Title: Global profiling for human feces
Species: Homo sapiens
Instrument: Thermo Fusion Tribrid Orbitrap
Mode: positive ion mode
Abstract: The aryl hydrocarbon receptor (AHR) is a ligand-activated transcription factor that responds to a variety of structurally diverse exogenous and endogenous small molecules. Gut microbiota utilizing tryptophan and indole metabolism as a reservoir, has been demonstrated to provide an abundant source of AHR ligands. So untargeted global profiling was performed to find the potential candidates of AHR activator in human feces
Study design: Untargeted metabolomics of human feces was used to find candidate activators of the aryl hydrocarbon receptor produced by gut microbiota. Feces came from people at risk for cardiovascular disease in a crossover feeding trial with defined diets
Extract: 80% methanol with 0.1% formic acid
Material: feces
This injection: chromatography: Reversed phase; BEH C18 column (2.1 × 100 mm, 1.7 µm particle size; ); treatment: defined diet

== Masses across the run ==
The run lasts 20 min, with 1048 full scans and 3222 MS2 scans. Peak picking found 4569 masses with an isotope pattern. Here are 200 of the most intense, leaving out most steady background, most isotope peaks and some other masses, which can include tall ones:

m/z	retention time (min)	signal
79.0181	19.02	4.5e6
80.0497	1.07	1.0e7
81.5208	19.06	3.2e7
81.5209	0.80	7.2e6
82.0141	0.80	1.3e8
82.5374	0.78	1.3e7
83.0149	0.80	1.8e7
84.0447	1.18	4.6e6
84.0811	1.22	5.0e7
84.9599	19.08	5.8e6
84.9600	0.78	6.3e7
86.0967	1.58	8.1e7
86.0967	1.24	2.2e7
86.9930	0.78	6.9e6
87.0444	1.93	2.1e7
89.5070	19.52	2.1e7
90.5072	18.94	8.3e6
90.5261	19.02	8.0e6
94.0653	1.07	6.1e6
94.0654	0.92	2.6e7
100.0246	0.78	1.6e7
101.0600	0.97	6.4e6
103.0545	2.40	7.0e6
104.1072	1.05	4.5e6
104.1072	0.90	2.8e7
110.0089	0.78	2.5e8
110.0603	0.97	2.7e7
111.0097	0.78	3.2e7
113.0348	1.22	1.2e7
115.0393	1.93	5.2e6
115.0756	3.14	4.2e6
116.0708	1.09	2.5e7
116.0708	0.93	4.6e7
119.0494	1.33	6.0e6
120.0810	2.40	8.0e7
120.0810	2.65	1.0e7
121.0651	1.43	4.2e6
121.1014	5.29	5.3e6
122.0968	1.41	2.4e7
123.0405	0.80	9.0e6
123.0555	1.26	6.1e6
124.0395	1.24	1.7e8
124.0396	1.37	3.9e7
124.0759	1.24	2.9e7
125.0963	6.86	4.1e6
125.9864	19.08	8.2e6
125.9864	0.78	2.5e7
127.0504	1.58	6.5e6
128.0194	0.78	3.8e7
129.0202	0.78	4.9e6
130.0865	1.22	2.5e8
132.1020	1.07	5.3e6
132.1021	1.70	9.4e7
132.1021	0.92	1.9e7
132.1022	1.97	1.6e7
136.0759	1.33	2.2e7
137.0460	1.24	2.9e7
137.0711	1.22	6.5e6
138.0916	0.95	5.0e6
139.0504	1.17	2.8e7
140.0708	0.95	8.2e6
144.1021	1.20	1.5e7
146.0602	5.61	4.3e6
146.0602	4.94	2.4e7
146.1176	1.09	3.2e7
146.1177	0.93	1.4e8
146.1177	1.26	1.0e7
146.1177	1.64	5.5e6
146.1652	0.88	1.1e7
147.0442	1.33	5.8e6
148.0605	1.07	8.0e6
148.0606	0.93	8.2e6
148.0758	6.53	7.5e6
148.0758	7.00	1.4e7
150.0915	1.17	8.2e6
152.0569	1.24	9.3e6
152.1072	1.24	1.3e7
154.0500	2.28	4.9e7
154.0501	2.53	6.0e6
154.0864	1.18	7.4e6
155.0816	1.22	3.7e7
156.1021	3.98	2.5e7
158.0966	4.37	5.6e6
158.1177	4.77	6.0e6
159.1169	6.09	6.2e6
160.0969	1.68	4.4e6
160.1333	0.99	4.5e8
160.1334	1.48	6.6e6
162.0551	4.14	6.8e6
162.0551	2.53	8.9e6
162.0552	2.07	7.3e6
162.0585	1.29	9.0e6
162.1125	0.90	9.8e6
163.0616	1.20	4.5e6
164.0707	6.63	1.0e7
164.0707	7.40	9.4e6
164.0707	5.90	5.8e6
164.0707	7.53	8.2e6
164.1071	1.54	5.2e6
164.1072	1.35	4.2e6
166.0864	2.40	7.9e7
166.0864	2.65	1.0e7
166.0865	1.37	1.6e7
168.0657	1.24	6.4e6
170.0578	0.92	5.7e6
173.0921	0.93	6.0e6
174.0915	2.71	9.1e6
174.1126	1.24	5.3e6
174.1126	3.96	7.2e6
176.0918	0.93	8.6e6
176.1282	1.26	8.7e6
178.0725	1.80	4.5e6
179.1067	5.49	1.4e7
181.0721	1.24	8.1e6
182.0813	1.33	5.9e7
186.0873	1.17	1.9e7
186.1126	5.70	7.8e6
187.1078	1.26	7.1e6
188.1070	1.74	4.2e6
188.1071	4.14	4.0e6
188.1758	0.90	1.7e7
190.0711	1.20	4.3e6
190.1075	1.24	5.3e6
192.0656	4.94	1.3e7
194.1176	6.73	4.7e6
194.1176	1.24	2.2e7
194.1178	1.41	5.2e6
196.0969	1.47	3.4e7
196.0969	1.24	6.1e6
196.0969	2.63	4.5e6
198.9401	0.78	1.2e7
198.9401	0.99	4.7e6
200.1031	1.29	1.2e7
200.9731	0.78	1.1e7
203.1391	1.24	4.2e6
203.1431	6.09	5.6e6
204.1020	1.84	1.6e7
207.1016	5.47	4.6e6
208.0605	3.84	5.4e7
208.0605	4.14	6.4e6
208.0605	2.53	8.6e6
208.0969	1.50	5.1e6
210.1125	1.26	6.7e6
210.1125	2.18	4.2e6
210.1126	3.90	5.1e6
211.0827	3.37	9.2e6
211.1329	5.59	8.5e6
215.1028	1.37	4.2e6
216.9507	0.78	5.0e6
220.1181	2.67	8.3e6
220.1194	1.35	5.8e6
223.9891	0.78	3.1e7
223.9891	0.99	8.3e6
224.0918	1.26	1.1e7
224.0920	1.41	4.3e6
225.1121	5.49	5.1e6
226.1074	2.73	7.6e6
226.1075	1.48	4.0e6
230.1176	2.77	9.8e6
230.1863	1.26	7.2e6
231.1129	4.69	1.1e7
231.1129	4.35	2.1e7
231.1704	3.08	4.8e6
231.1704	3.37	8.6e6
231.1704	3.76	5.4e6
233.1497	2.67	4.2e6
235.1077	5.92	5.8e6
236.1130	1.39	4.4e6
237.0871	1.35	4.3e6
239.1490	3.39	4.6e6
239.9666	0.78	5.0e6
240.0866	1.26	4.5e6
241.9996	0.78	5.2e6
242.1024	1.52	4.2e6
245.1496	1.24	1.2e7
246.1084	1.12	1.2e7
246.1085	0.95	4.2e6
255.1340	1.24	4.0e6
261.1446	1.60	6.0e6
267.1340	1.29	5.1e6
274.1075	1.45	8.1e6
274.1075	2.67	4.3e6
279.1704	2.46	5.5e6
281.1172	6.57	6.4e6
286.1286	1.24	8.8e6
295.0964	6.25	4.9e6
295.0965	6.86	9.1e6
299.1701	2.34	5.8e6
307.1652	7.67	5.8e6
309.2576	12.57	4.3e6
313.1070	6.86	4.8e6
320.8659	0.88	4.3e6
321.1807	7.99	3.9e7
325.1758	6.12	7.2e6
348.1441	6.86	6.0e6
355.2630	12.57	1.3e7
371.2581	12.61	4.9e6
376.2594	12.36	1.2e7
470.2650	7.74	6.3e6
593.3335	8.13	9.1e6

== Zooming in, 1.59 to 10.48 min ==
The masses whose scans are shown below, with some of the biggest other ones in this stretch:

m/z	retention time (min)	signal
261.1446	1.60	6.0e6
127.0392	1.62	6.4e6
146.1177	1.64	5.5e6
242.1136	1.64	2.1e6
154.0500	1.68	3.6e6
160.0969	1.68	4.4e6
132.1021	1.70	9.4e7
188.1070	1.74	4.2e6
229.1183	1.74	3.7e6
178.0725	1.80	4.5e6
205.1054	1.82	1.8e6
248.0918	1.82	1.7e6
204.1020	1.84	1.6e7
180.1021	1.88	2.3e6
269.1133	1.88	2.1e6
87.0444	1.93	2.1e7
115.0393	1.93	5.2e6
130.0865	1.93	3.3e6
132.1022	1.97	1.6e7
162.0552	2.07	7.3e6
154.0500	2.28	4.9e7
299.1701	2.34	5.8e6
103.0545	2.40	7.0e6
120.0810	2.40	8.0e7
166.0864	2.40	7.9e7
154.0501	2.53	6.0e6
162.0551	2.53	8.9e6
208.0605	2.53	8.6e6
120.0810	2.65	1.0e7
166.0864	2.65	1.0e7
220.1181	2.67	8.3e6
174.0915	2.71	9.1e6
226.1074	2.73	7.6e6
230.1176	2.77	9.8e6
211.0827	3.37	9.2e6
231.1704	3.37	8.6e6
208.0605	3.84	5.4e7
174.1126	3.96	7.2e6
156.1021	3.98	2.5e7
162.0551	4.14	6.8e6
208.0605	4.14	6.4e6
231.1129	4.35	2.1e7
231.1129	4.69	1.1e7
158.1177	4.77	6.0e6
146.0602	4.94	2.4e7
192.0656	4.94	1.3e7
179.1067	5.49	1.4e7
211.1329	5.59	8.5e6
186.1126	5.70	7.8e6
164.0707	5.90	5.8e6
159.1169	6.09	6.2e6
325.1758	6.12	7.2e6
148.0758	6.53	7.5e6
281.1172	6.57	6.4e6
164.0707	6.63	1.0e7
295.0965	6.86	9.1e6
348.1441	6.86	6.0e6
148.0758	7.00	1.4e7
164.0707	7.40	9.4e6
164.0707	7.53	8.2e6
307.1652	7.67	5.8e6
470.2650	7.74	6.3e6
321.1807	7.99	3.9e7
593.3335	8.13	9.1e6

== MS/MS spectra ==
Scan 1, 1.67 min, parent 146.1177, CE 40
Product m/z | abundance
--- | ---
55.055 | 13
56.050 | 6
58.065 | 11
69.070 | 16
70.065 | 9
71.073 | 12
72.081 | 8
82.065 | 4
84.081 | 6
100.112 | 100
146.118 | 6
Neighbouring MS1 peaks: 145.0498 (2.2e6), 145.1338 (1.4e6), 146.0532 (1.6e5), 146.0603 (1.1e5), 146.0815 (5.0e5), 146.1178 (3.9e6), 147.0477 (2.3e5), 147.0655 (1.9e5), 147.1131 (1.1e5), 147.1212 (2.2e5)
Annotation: Level 3: C7H15NO2 | [M+H]+ | N-Methylisoleucine or isomer | CCC(C)C(NC)C(=O)O.
Peaks: 146.118 C7H16NO2+ (precursor); 100.112 C6H14N+ (CH2O2 lost); 72.081 C4H10N+ (C3H6O2 lost); 70.065 C4H8N+ (C3H8O2 lost); 69.070 C5H9+ (C2H7NO2 lost); 58.065 C3H8N+ (C4H8O2 lost); 56.050 C3H6N+ (C4H10O2 lost)

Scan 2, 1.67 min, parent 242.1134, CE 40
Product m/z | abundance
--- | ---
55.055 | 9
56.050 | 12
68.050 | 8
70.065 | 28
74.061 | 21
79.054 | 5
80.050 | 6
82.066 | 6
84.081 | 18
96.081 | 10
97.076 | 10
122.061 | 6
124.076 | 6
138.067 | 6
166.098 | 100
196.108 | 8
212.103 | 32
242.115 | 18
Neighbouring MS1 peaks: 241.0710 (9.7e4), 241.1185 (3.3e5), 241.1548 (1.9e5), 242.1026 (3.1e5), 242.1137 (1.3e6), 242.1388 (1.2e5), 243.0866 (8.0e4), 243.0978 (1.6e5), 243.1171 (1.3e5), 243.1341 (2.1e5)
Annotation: Best ion formula, uncertain: C10H16N3O4+.
Peaks: 242.115 C10H16N3O4+ (precursor); 212.103 C9H14N3O3+ (CH2O lost); 196.108 C9H14N3O2+ (CH2O2 lost); 166.098 C8H12N3O+ (C2H4O3 lost); 138.067 C6H8N3O+ (C4H8O3 lost); 124.076 C7H10NO+ (C3H6N2O3 lost); 122.061 C7H8NO+ (C3H8N2O3 lost); 97.076 C5H9N2+ (C5H7NO4 lost); 96.081 C6H10N+ (C4H6N2O4 lost); 84.081 C5H10N+ (C5H6N2O4 lost); 82.066 C5H8N+ (C5H8N2O4 lost); 80.050 C5H6N+ (C5H10N2O4 lost); 79.054 C6H7+ (C4H9N3O4 lost); 74.061 C3H8NO+ (C7H8N2O3 lost); 70.065 C4H8N+ (C6H8N2O4 lost); 68.050 C4H6N+ (C6H10N2O4 lost); 56.050 C3H6N+ (C7H10N2O4 lost); 55.055 C4H7+ (C6H9N3O4 lost)

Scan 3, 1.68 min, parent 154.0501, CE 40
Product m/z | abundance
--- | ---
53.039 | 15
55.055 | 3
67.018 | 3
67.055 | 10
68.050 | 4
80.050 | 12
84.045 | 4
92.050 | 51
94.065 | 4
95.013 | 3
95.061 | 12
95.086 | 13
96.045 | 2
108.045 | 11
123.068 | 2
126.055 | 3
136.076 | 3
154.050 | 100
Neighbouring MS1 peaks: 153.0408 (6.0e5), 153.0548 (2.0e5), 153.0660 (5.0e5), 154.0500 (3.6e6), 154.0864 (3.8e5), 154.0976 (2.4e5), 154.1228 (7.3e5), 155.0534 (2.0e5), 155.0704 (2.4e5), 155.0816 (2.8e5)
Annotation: Ion C7H8NO3+, likely [M+H]+ of C7H7NO3; structure open.
Ranked candidates for C7H7NO3 [M+H]+: 1-methyl-4-oxopyridine-3-carboxylic acid, Cn1ccc(=O)c(C(=O)O)c1: 0.08; 4-Hydroxy-6-methylnicotinic acid, Cc1cc(=O)c(C(=O)O)c[nH]1: 0.07; not listed: 0.85
Peaks: 154.050 C7H8NO3+ (precursor); 126.055 C6H8NO2+ (CO lost); 108.045 C6H6NO+ (CH2O2 lost); 96.045 C5H6NO+ (C2H2O2 lost); 95.013 C5H3O2+ (C2H5NO lost); 92.050 C6H6N+ (CH2O3 lost); 84.045 C4H6NO+ (C3H2O2 lost); 80.050 C5H6N+ (C2H2O3 lost); 68.050 C4H6N+ (C3H2O3 lost); 67.055 C5H7+ (C2HNO3 lost); 67.018 C4H3O+ (C3H5NO2 lost); 55.055 C4H7+ (C3HNO3 lost); 53.039 C4H5+ (C3H3NO3 lost)

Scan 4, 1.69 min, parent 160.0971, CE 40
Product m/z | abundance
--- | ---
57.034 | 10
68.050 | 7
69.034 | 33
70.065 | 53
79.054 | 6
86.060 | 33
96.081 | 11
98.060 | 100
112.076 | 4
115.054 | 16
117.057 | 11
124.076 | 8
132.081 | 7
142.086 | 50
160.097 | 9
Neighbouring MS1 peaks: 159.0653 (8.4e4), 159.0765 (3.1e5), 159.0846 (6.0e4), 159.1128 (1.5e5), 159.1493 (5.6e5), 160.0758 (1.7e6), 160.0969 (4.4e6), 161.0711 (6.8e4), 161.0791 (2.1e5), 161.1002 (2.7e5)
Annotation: Ion formula C7H14NO3+; adduct and structure open.
Peaks: 160.097 C7H14NO3+ (precursor); 142.086 C7H12NO2+ (H2O lost); 124.076 C7H10NO+ (2 H2O lost); 112.076 C6H10NO+ (CH4O2 lost); 98.060 C5H8NO+ (C2H6O2 lost); 96.081 C6H10N+ (CH2O2 + H2O lost); 86.060 C4H8NO+ (C3H6O2 lost); 79.054 C6H7+; 70.065 C4H8N+ (C3H6O3 lost); 69.034 C4H5O+ (C3H9NO2 lost); 68.050 C4H6N+ (C3H8O3 lost); 57.034 C3H5O+ (C4H9NO2 lost)

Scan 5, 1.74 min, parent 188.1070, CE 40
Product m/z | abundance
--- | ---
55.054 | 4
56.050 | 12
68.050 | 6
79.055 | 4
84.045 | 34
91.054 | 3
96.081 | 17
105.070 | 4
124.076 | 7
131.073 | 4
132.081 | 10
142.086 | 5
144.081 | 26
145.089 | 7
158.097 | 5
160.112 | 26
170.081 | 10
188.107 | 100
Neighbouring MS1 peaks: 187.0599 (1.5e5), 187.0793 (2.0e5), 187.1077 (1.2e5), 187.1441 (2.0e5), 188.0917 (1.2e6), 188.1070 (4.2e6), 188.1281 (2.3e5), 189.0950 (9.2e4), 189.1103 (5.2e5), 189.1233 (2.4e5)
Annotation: Ion formula C12H14NO+; adduct and structure open.
Peaks: 188.107 C12H14NO+ (precursor); 160.112 C11H14N+ (CO lost); 158.097 C11H12N+ (CH2O lost); 145.089 C10H11N+•; 144.081 C10H10N+ (C2H4O lost); 132.081 C9H10N+ (C3H4O lost); 131.073 C9H9N+•; 124.076 C7H10NO+ (C5H4 lost); 105.070 C8H9+ (C4H5NO lost); 96.081 C6H10N+ (C6H4O lost); 91.054 C7H7+ (C5H7NO lost); 84.045 C4H6NO+ (C8H8 lost); 79.055 C6H7+ (C6H7NO lost); 68.050 C4H6N+ (C8H8O lost); 56.050 C3H6N+ (C9H8O lost); 55.054 C4H7+ (C8H7NO lost)

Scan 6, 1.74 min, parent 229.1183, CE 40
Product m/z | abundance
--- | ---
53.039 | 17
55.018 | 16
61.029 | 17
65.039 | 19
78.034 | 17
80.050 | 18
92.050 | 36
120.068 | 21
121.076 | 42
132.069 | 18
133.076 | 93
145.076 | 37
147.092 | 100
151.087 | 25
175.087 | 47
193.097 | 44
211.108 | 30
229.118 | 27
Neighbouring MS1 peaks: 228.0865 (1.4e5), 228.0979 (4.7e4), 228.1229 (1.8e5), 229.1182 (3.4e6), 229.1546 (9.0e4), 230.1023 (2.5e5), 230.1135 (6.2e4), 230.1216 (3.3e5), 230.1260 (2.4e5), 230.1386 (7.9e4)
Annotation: Ion C10H17N2O4+, likely [M+H]+ of C10H16N2O4; structure open. Class: Diazines.
Peaks: 229.118 C10H17N2O4+ (precursor); 211.108 C10H15N2O3+ (H2O lost); 193.097 C10H13N2O2+ (2 H2O lost); 175.087 C10H11N2O+ (3 H2O lost); 151.087 C8H11N2O+ (C2H6O3 lost); 147.092 C9H11N2+; 145.076 C9H9N2+; 133.076 C8H9N2+; 132.069 C8H8N2+•; 121.076 C7H9N2+ (C3H8O4 lost); 120.068 C7H8N2+•; 92.050 C6H6N+ (C4H11NO4 lost); 80.050 C5H6N+ (C5H11NO4 lost); 78.034 C5H4N+ (C5H13NO4 lost); 65.039 C5H5+ (C5H12N2O4 lost); 61.029 C2H5O2+ (C8H12N2O2 lost); 55.018 C3H3O+ (C7H14N2O3 lost); 53.039 C4H5+ (C6H12N2O4 lost)

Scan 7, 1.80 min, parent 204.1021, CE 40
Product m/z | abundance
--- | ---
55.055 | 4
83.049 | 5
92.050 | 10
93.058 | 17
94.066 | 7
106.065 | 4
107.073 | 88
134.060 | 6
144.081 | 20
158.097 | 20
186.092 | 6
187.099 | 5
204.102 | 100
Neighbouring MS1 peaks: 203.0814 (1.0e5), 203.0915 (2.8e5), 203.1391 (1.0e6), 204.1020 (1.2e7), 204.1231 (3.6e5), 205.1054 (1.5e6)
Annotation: Ion formula C12H14NO2+; adduct and structure open.
Peaks: 204.102 C12H14NO2+ (precursor); 186.092 C12H12NO+ (H2O lost); 158.097 C11H12N+ (CH2O2 lost); 144.081 C10H10N+ (C2H4O2 lost); 134.060 C8H8NO+ (C4H6O lost); 107.073 C7H9N+•; 106.065 C7H8N+ (C5H6O2 lost); 94.066 C6H8N+ (C6H6O2 lost); 93.058 C6H7N+•; 92.050 C6H6N+ (C6H8O2 lost); 83.049 C5H7O+ (C7H7NO lost); 55.055 C4H7+ (C8H7NO2 lost)

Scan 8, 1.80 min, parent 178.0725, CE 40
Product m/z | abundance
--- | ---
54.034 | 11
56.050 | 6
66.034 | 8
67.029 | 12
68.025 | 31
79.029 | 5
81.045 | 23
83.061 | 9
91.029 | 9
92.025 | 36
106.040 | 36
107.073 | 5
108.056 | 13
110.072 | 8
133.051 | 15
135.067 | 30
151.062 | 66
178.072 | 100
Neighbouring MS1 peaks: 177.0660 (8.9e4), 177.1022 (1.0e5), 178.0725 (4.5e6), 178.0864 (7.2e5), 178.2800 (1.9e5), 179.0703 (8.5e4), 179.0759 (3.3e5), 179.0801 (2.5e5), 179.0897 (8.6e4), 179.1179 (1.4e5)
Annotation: Ion C7H8N5O+, likely [M+H]+ of C7H7N5O; structure open. Class: Pteridines and derivatives.
Ranked candidates for C7H7N5O [M+H]+: 2-Amino-4-hydroxypteridine, Cc1cnc2[nH]c(=N)nc(O)c2n1: 0.40; 2-amino-7-methylpteridin-4-ol, Cc1cnc2c(O)nc(N)nc2n1: 0.20; not listed: 0.40
Peaks: 178.072 C7H8N5O+ (precursor); 151.062 C6H7N4O+ (HCN lost); 135.067 C6H7N4+ (HNCO lost); 133.051 C6H5N4+ (CH3NO lost); 110.072 C5H8N3+ (C2N2O lost); 108.056 C5H6N3+ (C2H2N2O lost); 106.040 C5H4N3+ (C2H4N2O lost); 92.025 C4H2N3+ (C3H6N2O lost); 91.029 C5H3N2+ (C2H5N3O lost); 83.061 C4H7N2+ (C3HN3O lost); 81.045 C4H5N2+ (C3H3N3O lost); 79.029 C4H3N2+ (C3H5N3O lost); 67.029 C3H3N2+ (C4H5N3O lost); 66.034 C4H4N+ (C3H4N4O lost); 56.050 C3H6N+ (C4H2N4O lost); 54.034 C3H4N+ (C4H4N4O lost)

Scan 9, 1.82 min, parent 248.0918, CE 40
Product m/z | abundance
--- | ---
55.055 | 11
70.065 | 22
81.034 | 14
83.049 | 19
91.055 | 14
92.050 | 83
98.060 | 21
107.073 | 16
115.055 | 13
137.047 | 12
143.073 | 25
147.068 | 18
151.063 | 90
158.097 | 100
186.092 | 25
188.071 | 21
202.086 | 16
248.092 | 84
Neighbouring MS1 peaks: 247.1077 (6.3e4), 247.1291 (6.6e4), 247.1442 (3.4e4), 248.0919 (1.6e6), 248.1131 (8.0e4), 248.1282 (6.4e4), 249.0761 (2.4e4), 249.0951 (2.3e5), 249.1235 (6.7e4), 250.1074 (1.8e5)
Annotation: Ion C13H14NO4+, likely [M+H]+ of C13H13NO4; structure open.
Ranked candidates for C13H13NO4 [M+H]+: 4-[[5-(hydroxymethyl)furan-2-yl]methylamino]benzoic acid, O=C(O)c1ccc(NCc2ccc(CO)o2)cc1: 0.45; 4-[[(1Z)-1-(2-oxooxolan-3-ylidene)ethyl]amino]benzoic acid, CC(Nc1ccc(C(=O)O)cc1)=C1CCOC1=O: 0.06; (4-methyl-5-oxo-2H-furan-2-yl) N-methyl-N-phenylcarbamate, CC1=CC(OC(=O)N(C)c2ccccc2)OC1=O: 0.05; C#CCCCC(=O)Nc1ccc(O)c(C(=O)O)c1 (in silico): 0.03; not listed: 0.41
Peaks: 248.092 C13H14NO4+ (precursor); 202.086 C12H12NO2+ (CH2O2 lost); 188.071 C11H10NO2+ (C2H4O2 lost); 186.092 C12H12NO+ (CH2O3 lost); 158.097 C11H12N+ (C2H2O4 lost); 151.063 C8H9NO2+•; 147.068 C9H9NO+•; 143.073 C10H9N+•; 137.047 C7H7NO2+•; 115.055 C9H7+ (C4H7NO4 lost); 107.073 C7H9N+•; 98.060 C5H8NO+ (C8H6O3 lost); 92.050 C6H6N+ (C7H8O4 lost); 91.055 C7H7+ (C6H7NO4 lost); 83.049 C5H7O+ (C8H7NO3 lost); 81.034 C5H5O+ (C8H9NO3 lost); 70.065 C4H8N+ (C9H6O4 lost); 55.055 C4H7+ (C9H7NO4 lost)

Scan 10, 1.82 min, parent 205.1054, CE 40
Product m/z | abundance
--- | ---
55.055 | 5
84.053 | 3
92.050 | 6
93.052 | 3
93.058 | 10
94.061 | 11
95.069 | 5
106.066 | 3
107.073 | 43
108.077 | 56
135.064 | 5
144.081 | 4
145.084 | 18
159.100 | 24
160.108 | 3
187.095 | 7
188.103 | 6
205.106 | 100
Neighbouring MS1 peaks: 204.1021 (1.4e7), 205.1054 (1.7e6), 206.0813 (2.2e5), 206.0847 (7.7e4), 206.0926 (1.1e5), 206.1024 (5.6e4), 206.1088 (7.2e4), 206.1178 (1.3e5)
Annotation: Ion formula C12H14NO2+; adduct and structure open. The selected precursor is its M+1 isotope peak.

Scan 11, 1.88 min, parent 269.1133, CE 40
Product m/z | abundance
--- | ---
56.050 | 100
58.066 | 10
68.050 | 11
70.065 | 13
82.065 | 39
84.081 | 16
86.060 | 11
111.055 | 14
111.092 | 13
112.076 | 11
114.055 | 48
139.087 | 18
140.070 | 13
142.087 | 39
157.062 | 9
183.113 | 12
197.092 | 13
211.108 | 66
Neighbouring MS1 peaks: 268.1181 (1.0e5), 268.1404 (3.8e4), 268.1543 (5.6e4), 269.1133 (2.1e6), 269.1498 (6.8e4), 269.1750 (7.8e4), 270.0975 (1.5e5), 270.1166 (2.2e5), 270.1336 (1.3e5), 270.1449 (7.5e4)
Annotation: Mass differences fit C3H2O3 to 183.113, C5H7NO3 to 140.070. Ranked ion formulas (unconfirmed): C12H17N2O5+, score 0.79. If right, neutral C12H16N2O5, [M+H]+. Assuming C12H17N2O5+: fragments: 211.108 C10H15N2O3+, 197.092 C9H13N2O3+, 183.113 C9H15N2O2+, 157.062 C6H9N2O3+, 142.087 C7H12NO2+, 140.070 C7H10NO2+, 139.087 C7H11N2O+, 114.055 C5H8NO2+, 112.076 C6H10NO+, 111.092 C6H11N2+, 111.055 C5H7N2O+, 86.060 C4H8NO+, 84.081 C5H10N+, 82.065 C5H8N+, 70.065 C4H8N+, 68.050 C4H6N+, 58.066 C3H8N+, 56.050 C3H6N+.

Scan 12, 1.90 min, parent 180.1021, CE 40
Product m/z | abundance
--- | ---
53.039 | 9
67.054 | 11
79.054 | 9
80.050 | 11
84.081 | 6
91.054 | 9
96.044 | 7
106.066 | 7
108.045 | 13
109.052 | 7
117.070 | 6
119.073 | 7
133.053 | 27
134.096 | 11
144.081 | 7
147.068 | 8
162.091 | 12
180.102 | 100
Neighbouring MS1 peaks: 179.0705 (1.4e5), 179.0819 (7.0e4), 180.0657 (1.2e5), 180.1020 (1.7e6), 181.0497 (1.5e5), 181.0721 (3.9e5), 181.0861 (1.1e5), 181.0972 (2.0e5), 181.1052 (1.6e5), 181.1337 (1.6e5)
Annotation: Ion C10H14NO2+, likely [M+H]+ of C10H13NO2; structure open.
Peaks: 180.102 C10H14NO2+ (precursor); 162.091 C10H12NO+ (H2O lost); 147.068 C9H9NO+•; 144.081 C10H10N+ (2 H2O lost); 134.096 C9H12N+ (CH2O2 lost); 133.053 C8H7NO+•; 119.073 C8H9N+•; 117.070 C9H9+ (CH5NO2 lost); 109.052 C6H7NO+•; 108.045 C6H6NO+ (C4H8O lost); 106.066 C7H8N+ (C3H6O2 lost); 96.044 C5H6NO+ (C5H8O lost); 91.054 C7H7+ (C3H7NO2 lost); 84.081 C5H10N+ (C5H4O2 lost); 80.050 C5H6N+ (C5H8O2 lost); 79.054 C6H7+ (C4H7NO2 lost); 67.054 C5H7+ (C5H7NO2 lost); 53.039 C4H5+ (C6H9NO2 lost)

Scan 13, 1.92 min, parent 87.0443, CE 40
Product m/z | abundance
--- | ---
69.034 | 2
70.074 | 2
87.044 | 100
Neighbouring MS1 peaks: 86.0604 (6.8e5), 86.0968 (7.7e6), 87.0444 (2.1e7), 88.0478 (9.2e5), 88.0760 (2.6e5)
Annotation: Ion formula C4H7O2+; adduct and structure open. May be an in-source fragment.
Peaks: 87.044 C4H7O2+ (precursor); 69.034 C4H5O+ (H2O lost)

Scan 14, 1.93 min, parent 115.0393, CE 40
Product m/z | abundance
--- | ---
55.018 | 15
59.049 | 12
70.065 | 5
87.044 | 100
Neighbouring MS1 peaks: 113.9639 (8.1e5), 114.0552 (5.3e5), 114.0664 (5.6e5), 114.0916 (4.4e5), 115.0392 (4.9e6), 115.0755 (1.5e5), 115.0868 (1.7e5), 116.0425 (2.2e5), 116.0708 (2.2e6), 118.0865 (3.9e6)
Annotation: Ion formula C5H7O3+; adduct and structure open.
Peaks: 87.044 C4H7O2+ (CO lost); 59.049 C3H7O+ (C2O2 lost); 55.018 C3H3O+ (C2H4O2 lost)

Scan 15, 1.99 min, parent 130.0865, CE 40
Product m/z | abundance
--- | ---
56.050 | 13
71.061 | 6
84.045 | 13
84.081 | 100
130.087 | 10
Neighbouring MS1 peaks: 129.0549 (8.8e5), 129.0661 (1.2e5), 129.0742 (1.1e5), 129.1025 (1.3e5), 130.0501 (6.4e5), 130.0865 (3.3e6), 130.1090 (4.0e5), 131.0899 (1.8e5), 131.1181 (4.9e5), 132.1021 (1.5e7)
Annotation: Ion C6H12NO2+, likely [M+H]+ of C6H11NO2; structure open.
Ranked candidates for C6H11NO2 [M+H]+: Pipecolic acid, O=C(O)C1CCCCN1: 0.38; cycloleucine, NC1(C(=O)O)CCCC1: 0.04; N-Methyl-L-proline, CN1CCCC1C(=O)O: 0.04; not listed: 0.54
Peaks: 130.087 C6H12NO2+ (precursor); 84.081 C5H10N+ (CH2O2 lost); 84.045 C4H6NO+ (C2H6O lost); 56.050 C3H6N+ (C3H6O2 lost)

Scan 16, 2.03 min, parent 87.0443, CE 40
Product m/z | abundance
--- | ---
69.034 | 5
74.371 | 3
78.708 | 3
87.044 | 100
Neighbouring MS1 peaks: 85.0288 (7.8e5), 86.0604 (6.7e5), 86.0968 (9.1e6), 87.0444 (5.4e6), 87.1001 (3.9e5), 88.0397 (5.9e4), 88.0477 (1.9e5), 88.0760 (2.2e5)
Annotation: Ion formula C4H7O2+; adduct and structure open. May be an in-source fragment.

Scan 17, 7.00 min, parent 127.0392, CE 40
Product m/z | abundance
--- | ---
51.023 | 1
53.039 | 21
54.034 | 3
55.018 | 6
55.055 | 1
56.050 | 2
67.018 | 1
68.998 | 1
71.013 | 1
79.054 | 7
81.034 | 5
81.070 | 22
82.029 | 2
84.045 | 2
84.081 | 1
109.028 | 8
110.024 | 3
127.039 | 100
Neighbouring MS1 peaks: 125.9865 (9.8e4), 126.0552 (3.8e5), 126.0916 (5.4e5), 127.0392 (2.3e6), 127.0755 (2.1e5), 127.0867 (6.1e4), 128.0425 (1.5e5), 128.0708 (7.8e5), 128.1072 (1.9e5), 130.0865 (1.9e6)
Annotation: Ion formula C6H7O3+; adduct and structure open. Class: Pyrans.
Peaks: 127.039 C6H7O3+ (precursor); 109.028 C6H5O2+ (H2O lost); 81.034 C5H5O+ (CH2O2 lost); 71.013 C3H3O2+ (C3H4O lost); 68.998 C3HO2+ (C3H6O lost); 67.018 C4H3O+ (C2H4O2 lost); 55.055 C4H7+ (C2O3 lost); 55.018 C3H3O+ (C3H4O2 lost); 53.039 C4H5+ (C2H2O3 lost); 51.023 C4H3+ (C2H4O3 lost)

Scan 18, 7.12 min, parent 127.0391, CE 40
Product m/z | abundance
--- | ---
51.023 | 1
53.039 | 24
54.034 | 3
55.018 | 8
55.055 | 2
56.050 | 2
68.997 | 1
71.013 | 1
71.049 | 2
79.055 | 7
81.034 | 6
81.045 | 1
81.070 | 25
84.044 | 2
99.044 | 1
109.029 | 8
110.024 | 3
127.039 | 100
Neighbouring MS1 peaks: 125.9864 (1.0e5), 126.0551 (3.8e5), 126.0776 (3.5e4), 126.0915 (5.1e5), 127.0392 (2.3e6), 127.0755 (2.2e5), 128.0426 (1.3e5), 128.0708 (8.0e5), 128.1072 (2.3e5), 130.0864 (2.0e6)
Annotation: Ion formula C6H7O3+; adduct and structure open. Class: Pyrans.
Peaks: 127.039 C6H7O3+ (precursor); 109.029 C6H5O2+ (H2O lost); 99.044 C5H7O2+ (CO lost); 81.034 C5H5O+ (CH2O2 lost); 71.049 C4H7O+ (C2O2 lost); 71.013 C3H3O2+ (C3H4O lost); 68.997 C3HO2+ (C3H6O lost); 55.055 C4H7+ (C2O3 lost); 55.018 C3H3O+ (C3H4O2 lost); 53.039 C4H5+ (C2H2O3 lost); 51.023 C4H3+ (C2H4O3 lost)

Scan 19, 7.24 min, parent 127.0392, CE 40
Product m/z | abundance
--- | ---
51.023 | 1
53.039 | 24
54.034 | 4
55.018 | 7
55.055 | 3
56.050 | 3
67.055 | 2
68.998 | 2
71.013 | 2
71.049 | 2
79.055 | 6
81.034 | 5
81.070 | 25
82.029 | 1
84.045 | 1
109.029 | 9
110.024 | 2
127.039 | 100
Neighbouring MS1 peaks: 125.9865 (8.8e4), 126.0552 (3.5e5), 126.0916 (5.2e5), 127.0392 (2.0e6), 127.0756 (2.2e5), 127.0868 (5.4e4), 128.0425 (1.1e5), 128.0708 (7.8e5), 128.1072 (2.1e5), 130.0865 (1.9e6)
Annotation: Ion formula C6H7O3+; adduct and structure open. Class: Pyrans.
Peaks: 127.039 C6H7O3+ (precursor); 109.029 C6H5O2+ (H2O lost); 81.034 C5H5O+ (CH2O2 lost); 71.049 C4H7O+ (C2O2 lost); 71.013 C3H3O2+ (C3H4O lost); 68.998 C3HO2+ (C3H6O lost); 55.055 C4H7+ (C2O3 lost); 55.018 C3H3O+ (C3H4O2 lost); 53.039 C4H5+ (C2H2O3 lost); 51.023 C4H3+ (C2H4O3 lost)

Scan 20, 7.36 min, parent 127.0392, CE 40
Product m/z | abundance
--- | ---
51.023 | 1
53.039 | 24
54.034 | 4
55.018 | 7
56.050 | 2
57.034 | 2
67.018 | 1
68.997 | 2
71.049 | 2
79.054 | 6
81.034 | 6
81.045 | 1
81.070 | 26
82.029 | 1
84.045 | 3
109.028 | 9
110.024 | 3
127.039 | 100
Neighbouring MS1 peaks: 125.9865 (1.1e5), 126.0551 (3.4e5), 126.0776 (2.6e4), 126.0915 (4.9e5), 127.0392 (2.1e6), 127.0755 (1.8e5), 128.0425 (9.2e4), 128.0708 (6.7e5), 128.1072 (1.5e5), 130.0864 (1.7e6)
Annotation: Ion formula C6H7O3+; adduct and structure open. Class: Pyrans.
Peaks: 127.039 C6H7O3+ (precursor); 109.028 C6H5O2+ (H2O lost); 81.034 C5H5O+ (CH2O2 lost); 71.049 C4H7O+ (C2O2 lost); 68.997 C3HO2+ (C3H6O lost); 67.018 C4H3O+ (C2H4O2 lost); 57.034 C3H5O+ (C3H2O2 lost); 55.018 C3H3O+ (C3H4O2 lost); 53.039 C4H5+ (C2H2O3 lost); 51.023 C4H3+ (C2H4O3 lost)

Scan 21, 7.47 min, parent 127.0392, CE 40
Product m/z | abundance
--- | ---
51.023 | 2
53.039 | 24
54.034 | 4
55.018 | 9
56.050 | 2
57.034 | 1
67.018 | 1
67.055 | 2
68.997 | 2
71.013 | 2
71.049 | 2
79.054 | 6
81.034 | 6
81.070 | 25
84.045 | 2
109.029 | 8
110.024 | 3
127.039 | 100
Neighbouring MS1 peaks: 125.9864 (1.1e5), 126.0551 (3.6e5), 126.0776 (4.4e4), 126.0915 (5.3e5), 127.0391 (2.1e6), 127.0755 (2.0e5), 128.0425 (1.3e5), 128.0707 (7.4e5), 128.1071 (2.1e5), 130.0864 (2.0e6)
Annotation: Ion formula C6H7O3+; adduct and structure open. Class: Pyrans.
Peaks: 127.039 C6H7O3+ (precursor); 109.029 C6H5O2+ (H2O lost); 81.034 C5H5O+ (CH2O2 lost); 71.049 C4H7O+ (C2O2 lost); 71.013 C3H3O2+ (C3H4O lost); 68.997 C3HO2+ (C3H6O lost); 67.018 C4H3O+ (C2H4O2 lost); 57.034 C3H5O+ (C3H2O2 lost); 55.018 C3H3O+ (C3H4O2 lost); 53.039 C4H5+ (C2H2O3 lost); 51.023 C4H3+ (C2H4O3 lost)

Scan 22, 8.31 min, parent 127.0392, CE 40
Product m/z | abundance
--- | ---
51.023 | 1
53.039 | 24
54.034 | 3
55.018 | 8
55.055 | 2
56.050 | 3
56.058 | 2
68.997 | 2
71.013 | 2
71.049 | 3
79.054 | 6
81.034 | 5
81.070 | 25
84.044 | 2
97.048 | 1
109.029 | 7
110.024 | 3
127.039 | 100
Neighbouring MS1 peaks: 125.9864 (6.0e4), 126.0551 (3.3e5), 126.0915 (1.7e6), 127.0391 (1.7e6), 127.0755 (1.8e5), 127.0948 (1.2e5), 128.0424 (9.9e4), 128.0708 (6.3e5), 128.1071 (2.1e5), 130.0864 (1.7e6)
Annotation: Ion formula C6H7O3+; adduct and structure open. Class: Pyrans.
Peaks: 127.039 C6H7O3+ (precursor); 109.029 C6H5O2+ (H2O lost); 81.034 C5H5O+ (CH2O2 lost); 71.049 C4H7O+ (C2O2 lost); 71.013 C3H3O2+ (C3H4O lost); 68.997 C3HO2+ (C3H6O lost); 55.055 C4H7+ (C2O3 lost); 55.018 C3H3O+ (C3H4O2 lost); 53.039 C4H5+ (C2H2O3 lost); 51.023 C4H3+ (C2H4O3 lost)

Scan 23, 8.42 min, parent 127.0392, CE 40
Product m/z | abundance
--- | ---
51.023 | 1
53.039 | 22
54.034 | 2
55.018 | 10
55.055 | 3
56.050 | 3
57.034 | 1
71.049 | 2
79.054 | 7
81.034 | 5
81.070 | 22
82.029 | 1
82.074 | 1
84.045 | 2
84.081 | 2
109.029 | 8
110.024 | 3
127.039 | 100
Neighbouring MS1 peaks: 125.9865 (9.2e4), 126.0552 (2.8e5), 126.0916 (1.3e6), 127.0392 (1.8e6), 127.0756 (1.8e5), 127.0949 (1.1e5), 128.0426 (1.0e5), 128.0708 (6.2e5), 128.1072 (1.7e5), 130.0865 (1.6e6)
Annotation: Ion formula C6H7O3+; adduct and structure open. Class: Pyrans.
Peaks: 127.039 C6H7O3+ (precursor); 109.029 C6H5O2+ (H2O lost); 81.034 C5H5O+ (CH2O2 lost); 71.049 C4H7O+ (C2O2 lost); 57.034 C3H5O+ (C3H2O2 lost); 55.055 C4H7+ (C2O3 lost); 55.018 C3H3O+ (C3H4O2 lost); 53.039 C4H5+ (C2H2O3 lost); 51.023 C4H3+ (C2H4O3 lost)

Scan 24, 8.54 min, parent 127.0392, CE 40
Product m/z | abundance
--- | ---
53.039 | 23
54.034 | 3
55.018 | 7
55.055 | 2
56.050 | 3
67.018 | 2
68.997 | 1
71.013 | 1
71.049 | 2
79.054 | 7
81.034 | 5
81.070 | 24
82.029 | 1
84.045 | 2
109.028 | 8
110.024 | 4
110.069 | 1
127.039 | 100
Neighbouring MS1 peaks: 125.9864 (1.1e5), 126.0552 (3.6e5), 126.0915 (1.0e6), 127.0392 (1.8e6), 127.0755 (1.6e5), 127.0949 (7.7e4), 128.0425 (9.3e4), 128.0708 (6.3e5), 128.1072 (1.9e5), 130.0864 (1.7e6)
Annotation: Ion formula C6H7O3+; adduct and structure open. Class: Pyrans.
Peaks: 127.039 C6H7O3+ (precursor); 109.028 C6H5O2+ (H2O lost); 81.034 C5H5O+ (CH2O2 lost); 71.049 C4H7O+ (C2O2 lost); 71.013 C3H3O2+ (C3H4O lost); 68.997 C3HO2+ (C3H6O lost); 67.018 C4H3O+ (C2H4O2 lost); 55.055 C4H7+ (C2O3 lost); 55.018 C3H3O+ (C3H4O2 lost); 53.039 C4H5+ (C2H2O3 lost)

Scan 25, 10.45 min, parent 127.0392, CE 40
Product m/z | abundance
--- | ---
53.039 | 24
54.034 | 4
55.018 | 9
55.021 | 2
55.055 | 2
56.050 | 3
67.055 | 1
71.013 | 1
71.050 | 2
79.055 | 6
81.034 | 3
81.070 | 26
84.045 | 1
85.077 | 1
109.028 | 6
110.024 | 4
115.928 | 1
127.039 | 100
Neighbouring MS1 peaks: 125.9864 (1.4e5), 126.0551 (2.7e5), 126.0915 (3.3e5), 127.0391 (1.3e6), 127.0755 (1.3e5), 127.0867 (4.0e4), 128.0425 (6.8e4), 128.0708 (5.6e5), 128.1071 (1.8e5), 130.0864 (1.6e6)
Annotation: Ion formula C6H7O3+; adduct and structure open.

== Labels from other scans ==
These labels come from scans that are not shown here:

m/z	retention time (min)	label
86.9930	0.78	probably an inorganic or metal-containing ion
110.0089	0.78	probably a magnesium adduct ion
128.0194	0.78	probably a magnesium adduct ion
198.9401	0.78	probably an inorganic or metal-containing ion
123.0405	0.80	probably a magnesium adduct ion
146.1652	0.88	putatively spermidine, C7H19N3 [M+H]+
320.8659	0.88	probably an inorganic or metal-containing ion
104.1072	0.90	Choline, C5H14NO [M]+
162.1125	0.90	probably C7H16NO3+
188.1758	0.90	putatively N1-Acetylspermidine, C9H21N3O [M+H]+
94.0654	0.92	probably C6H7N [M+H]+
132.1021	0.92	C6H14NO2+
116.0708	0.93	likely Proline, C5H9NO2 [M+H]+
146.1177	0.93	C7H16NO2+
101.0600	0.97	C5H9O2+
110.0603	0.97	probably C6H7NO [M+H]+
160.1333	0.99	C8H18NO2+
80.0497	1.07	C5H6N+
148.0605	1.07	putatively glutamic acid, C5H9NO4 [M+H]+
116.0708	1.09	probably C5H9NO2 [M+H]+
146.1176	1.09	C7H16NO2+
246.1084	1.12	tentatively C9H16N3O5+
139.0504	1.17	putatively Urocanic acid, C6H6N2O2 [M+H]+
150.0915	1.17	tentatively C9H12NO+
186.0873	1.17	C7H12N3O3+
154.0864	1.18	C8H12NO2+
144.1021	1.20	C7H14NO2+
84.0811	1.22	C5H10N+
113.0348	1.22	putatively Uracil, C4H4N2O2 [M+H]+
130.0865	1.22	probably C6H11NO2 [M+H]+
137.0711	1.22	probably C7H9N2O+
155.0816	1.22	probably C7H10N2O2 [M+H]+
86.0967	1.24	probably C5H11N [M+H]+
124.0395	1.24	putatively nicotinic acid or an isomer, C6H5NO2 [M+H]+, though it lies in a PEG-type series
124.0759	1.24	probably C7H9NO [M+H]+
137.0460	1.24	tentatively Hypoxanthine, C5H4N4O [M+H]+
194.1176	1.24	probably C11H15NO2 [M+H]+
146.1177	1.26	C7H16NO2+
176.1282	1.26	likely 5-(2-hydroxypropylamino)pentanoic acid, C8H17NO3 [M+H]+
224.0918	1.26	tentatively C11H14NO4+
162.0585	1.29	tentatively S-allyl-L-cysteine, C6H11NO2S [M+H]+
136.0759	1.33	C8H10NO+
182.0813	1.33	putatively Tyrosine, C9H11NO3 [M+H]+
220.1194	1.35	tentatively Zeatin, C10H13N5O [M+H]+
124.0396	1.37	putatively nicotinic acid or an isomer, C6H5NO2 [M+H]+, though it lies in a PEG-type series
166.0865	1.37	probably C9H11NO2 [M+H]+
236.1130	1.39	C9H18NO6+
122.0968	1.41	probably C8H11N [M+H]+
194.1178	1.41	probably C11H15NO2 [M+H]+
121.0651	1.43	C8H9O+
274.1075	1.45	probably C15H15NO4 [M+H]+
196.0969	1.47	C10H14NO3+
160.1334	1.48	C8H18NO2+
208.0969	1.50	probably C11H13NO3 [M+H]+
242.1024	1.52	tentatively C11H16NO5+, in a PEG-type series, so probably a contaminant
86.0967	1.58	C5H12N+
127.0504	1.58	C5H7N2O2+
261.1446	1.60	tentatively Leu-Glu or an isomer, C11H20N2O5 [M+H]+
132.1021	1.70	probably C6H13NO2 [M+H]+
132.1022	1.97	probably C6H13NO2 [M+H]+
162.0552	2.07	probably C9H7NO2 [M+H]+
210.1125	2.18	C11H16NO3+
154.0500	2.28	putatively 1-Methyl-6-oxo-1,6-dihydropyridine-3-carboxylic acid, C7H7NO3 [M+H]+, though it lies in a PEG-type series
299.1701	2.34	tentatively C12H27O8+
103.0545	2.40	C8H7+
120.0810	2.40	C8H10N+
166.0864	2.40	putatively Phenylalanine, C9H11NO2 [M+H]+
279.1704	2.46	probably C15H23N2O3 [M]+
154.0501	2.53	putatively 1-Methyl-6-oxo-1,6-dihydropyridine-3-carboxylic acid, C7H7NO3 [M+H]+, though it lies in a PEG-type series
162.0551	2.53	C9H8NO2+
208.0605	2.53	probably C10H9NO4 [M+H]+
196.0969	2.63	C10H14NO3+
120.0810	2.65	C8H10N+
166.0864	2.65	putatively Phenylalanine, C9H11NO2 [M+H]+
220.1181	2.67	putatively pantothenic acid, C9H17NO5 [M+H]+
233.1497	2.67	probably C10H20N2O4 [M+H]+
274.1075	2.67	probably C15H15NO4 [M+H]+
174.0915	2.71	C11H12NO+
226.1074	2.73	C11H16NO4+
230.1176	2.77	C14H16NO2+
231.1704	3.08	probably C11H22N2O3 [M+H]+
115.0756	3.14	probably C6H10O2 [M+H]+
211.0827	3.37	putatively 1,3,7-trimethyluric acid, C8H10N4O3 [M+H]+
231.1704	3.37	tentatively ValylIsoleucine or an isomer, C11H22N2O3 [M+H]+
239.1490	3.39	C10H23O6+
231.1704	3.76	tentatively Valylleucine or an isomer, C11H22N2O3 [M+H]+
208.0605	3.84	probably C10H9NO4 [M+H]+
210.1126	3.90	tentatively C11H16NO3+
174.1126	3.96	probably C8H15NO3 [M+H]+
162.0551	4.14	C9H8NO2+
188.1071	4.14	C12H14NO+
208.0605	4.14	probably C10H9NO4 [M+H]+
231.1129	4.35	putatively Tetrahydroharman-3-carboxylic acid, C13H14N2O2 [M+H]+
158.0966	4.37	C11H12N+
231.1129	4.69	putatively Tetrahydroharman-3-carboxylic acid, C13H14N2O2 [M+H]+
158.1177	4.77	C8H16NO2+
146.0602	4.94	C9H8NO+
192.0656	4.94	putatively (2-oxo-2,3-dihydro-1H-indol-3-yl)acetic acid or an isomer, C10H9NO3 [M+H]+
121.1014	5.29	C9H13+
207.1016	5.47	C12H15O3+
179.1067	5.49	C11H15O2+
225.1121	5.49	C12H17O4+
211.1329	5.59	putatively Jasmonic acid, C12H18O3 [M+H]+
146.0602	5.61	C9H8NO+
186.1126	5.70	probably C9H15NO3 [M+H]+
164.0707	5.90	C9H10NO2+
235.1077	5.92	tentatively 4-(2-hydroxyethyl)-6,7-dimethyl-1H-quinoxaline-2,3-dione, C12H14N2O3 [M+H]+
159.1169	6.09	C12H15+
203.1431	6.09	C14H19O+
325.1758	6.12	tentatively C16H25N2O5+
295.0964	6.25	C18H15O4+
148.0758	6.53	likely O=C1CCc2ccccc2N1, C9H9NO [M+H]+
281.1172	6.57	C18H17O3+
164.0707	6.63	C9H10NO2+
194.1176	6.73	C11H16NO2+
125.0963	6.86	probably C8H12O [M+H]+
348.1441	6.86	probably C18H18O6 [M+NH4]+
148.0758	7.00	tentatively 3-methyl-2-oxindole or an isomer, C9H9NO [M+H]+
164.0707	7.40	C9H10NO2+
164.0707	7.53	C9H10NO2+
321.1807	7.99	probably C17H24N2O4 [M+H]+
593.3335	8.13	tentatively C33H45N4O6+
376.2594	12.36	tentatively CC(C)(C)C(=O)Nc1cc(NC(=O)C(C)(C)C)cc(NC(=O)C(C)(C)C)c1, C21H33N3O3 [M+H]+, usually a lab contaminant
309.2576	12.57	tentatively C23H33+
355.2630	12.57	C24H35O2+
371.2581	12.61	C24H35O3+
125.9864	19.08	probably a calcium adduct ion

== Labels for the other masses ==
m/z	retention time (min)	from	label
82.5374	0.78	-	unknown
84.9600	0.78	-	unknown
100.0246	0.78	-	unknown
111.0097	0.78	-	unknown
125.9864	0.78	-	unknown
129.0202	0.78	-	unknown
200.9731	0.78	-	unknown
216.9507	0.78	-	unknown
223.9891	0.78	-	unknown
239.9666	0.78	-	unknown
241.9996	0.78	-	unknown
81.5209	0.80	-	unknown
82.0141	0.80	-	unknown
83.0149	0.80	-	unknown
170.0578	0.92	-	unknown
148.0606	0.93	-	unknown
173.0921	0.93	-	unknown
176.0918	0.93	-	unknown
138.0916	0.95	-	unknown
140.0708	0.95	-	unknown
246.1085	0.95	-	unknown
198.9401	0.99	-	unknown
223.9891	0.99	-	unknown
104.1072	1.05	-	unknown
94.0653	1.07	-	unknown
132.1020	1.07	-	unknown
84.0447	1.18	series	likely an ethoxylated polymer, one of a series 44.026 Da apart in neutral mass
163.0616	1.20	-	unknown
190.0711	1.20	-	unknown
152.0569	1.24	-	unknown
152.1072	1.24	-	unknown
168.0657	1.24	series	likely an ethoxylated polymer, one of a series 44.026 Da apart in neutral mass
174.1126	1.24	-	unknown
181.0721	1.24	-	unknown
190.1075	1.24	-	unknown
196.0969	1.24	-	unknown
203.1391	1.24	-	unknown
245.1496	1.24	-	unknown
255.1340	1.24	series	likely an ethoxylated polymer, one of a series 44.026 Da apart in neutral mass
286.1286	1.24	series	likely an ethoxylated polymer, one of a series 44.026 Da apart in neutral mass
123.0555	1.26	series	likely an ethoxylated polymer, one of a series 44.026 Da apart in neutral mass
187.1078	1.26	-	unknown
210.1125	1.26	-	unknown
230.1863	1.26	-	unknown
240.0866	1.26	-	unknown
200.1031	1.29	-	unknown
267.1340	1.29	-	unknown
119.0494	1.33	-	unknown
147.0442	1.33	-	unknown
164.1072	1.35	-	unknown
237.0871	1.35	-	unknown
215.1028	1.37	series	likely an ethoxylated polymer, one of a series 44.026 Da apart in neutral mass
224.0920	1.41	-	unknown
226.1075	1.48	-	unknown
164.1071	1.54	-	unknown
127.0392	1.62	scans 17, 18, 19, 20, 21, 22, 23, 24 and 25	C6H7O3+
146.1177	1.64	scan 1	tentatively N-Methylisoleucine or an isomer, C7H15NO2 [M+H]+
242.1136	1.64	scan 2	tentatively C10H16N3O4+
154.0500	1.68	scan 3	probably C7H7NO3 [M+H]+, in a PEG-type series, so probably a contaminant
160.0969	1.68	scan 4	C7H14NO3+
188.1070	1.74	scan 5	C12H14NO+
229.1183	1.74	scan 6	probably C10H16N2O4 [M+H]+
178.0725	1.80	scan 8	probably C7H7N5O [M+H]+
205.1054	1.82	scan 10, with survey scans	probably an isotope peak of 204.1020
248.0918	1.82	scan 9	probably C13H13NO4 [M+H]+
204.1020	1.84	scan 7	C12H14NO2+
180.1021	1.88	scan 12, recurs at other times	probably C10H13NO2 [M+H]+ (perhaps background, or a peak's tail)
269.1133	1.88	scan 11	unknown
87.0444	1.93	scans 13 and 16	probably C4H7O2+
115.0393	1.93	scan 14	C5H7O3+
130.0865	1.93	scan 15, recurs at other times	probably C6H11NO2 [M+H]+ (perhaps background, or a peak's tail)
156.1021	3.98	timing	probably [M+H-H2O]+ of the molecule that gives 174.1126 (C8H15NO3)
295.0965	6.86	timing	probably [M+H-2H2O]+ of the molecule that gives 348.1441 (C18H18O6)
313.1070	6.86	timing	probably [M+H-H2O]+ of the molecule that gives 348.1441 (C18H18O6)
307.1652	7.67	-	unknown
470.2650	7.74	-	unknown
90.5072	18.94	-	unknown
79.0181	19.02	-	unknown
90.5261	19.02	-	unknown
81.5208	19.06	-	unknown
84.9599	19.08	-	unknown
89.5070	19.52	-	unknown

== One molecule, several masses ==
- At 3.96 min, 2 masses probably come from one molecule, C8H15NO3: 174.1126 [M+H]+ and 156.1021 [M+H-H2O]+.
- At 6.86 min, 3 masses probably come from one molecule, C18H18O6: 348.1441 [M+NH4]+, 313.1070 [M+H-H2O]+ and 295.0965 [M+H-2H2O]+.